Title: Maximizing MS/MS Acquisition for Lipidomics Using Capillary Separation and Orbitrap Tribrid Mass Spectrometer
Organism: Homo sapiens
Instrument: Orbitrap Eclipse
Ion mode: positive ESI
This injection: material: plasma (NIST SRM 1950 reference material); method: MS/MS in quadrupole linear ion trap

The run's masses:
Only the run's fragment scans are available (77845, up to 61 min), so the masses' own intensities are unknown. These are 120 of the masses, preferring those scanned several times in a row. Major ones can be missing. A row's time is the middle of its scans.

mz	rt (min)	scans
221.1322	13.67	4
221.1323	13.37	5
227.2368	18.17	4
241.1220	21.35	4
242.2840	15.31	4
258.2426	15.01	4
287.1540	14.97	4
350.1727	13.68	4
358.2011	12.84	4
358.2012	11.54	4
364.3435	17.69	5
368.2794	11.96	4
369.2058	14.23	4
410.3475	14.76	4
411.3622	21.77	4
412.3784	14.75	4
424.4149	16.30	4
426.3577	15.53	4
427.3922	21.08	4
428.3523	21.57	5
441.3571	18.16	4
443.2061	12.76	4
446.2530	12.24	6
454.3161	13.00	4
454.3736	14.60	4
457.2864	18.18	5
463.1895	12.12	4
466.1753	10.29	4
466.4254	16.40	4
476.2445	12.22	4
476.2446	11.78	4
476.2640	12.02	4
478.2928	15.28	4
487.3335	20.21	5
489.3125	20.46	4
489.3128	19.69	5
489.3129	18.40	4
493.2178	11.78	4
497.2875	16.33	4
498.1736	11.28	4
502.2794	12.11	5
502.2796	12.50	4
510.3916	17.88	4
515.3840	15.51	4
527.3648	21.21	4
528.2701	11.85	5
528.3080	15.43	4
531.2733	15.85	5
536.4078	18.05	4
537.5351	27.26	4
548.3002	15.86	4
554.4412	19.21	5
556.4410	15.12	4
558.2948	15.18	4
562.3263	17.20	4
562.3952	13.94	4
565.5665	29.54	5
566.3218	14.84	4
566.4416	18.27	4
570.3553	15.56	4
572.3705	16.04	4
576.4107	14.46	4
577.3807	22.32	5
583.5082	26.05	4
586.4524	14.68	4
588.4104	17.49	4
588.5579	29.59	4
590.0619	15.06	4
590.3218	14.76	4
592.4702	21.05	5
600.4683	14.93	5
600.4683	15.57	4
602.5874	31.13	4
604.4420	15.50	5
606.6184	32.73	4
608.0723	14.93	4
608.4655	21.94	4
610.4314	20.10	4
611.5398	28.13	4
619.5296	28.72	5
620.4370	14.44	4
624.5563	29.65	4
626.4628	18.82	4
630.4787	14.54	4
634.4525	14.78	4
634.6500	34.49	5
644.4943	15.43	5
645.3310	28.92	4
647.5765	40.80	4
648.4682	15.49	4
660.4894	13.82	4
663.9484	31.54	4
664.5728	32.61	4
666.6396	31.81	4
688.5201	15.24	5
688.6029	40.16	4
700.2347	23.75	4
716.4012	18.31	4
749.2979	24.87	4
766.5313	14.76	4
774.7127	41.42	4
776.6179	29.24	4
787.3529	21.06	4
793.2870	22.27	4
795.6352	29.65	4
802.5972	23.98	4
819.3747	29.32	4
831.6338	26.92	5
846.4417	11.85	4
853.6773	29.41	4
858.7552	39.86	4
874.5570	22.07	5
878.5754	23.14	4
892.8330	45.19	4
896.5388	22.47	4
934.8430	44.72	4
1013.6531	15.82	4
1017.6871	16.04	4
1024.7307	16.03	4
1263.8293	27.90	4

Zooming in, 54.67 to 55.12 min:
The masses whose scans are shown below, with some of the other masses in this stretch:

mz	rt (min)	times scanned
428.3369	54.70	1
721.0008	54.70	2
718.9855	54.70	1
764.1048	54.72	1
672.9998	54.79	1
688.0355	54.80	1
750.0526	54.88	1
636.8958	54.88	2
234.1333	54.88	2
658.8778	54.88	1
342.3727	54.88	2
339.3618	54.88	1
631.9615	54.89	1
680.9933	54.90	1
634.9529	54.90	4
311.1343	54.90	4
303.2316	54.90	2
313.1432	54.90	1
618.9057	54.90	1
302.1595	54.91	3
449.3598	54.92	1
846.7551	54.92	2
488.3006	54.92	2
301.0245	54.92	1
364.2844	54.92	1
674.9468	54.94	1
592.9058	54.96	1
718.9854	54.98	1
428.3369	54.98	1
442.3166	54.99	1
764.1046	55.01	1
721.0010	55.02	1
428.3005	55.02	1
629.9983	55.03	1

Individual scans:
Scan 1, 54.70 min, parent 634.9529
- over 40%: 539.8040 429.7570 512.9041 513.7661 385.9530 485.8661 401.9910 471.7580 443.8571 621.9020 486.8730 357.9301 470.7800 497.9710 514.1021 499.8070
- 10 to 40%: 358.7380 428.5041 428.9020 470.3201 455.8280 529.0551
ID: Likely inorganic or metal-containing ion.

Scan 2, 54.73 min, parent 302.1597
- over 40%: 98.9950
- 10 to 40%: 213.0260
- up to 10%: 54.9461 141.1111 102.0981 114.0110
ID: Composition C14H24NO6+; not identified further. A better scan would help confirm this.

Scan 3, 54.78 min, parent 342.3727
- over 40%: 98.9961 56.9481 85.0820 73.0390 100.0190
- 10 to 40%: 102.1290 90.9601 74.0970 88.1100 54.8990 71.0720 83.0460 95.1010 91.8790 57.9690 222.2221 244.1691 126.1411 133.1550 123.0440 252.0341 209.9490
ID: Formula: undetermined. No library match.

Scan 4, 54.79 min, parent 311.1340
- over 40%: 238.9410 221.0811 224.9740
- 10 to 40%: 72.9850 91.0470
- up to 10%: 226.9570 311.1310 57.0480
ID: Likely siloxane background ion. A better scan would help confirm this.

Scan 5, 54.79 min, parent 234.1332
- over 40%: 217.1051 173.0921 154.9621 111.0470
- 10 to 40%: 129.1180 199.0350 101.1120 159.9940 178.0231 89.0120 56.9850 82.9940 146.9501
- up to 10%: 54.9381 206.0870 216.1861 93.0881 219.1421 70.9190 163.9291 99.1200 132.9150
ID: Best ion formula, uncertain: C10H20NO5+. A better scan would help confirm this. Some main peaks are unassigned, so the spectrum may be mixed.

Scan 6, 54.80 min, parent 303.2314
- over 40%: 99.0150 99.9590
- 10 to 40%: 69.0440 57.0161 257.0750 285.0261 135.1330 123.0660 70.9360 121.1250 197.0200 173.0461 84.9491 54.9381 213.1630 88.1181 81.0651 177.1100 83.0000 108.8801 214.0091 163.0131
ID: Formula: undetermined. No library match.

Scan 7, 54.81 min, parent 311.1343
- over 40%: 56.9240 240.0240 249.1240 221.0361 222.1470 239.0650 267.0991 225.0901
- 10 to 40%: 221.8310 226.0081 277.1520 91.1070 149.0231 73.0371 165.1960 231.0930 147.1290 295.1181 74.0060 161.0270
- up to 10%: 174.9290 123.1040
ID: Likely siloxane background ion. A better scan would help confirm this.

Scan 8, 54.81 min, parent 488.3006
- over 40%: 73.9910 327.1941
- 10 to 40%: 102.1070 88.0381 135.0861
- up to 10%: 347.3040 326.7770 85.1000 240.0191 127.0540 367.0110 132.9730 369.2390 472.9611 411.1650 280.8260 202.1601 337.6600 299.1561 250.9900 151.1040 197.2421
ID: Best ion formula, uncertain: C28H42NO6+.

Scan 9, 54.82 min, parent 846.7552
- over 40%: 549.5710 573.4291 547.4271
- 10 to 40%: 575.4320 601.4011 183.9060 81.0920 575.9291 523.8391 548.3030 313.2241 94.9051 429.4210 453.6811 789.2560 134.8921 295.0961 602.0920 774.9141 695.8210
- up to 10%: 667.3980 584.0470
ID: Best ion formula, uncertain: C53H100NO6+. Some main peaks are unassigned, so the spectrum may be mixed.

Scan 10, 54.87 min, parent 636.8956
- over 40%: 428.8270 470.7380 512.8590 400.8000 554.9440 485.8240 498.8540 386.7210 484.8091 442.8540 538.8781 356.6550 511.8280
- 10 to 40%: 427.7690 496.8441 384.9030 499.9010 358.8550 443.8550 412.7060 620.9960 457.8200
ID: Likely inorganic or metal-containing ion.

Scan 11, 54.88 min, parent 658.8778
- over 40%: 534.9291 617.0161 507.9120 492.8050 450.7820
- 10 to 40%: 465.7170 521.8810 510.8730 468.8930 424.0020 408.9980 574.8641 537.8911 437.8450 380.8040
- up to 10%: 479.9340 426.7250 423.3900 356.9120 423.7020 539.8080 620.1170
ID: Likely inorganic or metal-containing ion.

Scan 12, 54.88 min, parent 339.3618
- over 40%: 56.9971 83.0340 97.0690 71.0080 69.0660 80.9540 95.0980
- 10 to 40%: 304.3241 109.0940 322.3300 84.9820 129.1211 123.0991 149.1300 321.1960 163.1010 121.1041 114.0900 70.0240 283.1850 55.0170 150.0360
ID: Neutral losses: H2O + NH3 to 304.3241. Formula: undetermined. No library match.

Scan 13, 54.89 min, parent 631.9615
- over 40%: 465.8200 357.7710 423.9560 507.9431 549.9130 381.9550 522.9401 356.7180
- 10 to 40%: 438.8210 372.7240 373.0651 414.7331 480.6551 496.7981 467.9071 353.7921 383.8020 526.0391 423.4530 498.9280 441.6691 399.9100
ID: Likely inorganic or metal-containing ion.

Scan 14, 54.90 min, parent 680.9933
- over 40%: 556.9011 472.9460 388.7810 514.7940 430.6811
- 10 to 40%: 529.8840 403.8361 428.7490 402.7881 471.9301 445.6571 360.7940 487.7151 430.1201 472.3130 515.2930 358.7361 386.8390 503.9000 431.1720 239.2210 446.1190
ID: Likely inorganic or metal-containing ion.

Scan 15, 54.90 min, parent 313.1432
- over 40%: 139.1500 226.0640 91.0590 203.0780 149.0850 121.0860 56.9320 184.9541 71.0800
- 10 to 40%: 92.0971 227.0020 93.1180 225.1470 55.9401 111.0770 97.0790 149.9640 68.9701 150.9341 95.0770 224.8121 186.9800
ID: Formula: undetermined. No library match.

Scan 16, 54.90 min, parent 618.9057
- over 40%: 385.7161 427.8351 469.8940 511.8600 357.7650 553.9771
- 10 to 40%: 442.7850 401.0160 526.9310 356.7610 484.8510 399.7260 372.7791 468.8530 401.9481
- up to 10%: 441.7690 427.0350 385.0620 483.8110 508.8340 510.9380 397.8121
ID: Likely inorganic or metal-containing ion.

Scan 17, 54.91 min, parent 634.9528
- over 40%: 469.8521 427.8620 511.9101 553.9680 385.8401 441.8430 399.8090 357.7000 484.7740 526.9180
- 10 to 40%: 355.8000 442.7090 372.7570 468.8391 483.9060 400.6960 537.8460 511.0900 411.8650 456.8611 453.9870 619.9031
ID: Likely inorganic or metal-containing ion.

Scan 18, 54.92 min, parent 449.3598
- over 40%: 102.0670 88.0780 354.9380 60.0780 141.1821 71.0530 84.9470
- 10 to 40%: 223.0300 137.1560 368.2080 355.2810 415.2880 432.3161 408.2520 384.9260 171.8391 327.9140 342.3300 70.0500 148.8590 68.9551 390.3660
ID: Best ion formula, uncertain: C26H50NaO4+. This ion alone may not settle the call. Some main peaks are unassigned, so the spectrum may be mixed.

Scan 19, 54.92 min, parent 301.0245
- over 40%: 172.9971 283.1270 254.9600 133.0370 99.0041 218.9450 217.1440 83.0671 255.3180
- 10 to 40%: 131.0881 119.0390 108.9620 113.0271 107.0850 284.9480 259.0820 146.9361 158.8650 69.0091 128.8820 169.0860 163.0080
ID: Formula: undetermined. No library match.

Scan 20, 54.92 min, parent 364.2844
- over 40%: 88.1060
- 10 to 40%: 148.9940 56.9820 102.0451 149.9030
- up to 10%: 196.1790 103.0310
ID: Composition C22H38NO3+; not identified further. A better scan would help confirm this. Some main peaks are unassigned, so the spectrum may be mixed.

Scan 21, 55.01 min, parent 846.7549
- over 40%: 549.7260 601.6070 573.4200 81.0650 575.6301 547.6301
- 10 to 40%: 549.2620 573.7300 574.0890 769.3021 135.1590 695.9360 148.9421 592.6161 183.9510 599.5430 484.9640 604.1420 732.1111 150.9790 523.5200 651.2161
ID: Best ion formula, uncertain: C53H100NO6+.

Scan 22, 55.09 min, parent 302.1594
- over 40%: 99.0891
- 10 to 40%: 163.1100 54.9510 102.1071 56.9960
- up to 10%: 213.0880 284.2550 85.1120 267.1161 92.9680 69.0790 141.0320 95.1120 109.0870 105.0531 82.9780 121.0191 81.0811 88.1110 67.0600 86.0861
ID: Best ion formula, uncertain: C14H24NO6+. A better scan would help confirm this.

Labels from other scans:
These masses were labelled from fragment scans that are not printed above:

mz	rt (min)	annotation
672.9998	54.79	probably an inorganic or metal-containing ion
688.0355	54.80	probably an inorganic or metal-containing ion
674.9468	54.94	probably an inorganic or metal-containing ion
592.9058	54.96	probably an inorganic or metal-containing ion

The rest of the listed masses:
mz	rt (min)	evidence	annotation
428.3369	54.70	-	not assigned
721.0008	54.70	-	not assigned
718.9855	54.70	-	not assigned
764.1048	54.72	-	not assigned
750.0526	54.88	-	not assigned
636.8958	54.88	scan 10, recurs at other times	probably an inorganic or metal-containing ion (perhaps background, or a peak's tail)
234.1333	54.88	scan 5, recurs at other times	tentatively C10H20NO5+ (the spectrum may be mixed) (perhaps background, or a peak's tail)
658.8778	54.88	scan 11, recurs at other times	probably an inorganic or metal-containing ion (perhaps background, or a peak's tail)
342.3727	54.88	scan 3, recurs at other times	not assigned (perhaps background, or a peak's tail)
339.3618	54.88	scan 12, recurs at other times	not assigned (perhaps background, or a peak's tail)
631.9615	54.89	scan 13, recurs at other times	probably an inorganic or metal-containing ion (perhaps background, or a peak's tail)
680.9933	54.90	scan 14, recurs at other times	probably an inorganic or metal-containing ion (perhaps background, or a peak's tail)
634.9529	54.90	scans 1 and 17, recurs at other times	probably an inorganic or metal-containing ion (perhaps background, or a peak's tail)
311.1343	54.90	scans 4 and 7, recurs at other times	probably a siloxane background ion (perhaps background, or a peak's tail)
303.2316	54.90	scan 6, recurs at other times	not assigned (perhaps background, or a peak's tail)
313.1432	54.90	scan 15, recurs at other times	not assigned (perhaps background, or a peak's tail)
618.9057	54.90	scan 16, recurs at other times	probably an inorganic or metal-containing ion (perhaps background, or a peak's tail)
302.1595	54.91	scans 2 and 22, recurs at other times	probably C14H24NO6+ (perhaps background, or a peak's tail)
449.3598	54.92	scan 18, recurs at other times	tentatively C26H50NaO4+ (the spectrum may be mixed) (perhaps background, or a peak's tail)
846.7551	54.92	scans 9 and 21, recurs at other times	tentatively C53H100NO6+ (the spectrum may be mixed) (perhaps background, or a peak's tail)
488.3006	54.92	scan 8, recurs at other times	tentatively C28H42NO6+ (perhaps background, or a peak's tail)
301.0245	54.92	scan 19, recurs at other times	not assigned (perhaps background, or a peak's tail)
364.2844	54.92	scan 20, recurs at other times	probably C22H38NO3+ (the spectrum may be mixed) (perhaps background, or a peak's tail)
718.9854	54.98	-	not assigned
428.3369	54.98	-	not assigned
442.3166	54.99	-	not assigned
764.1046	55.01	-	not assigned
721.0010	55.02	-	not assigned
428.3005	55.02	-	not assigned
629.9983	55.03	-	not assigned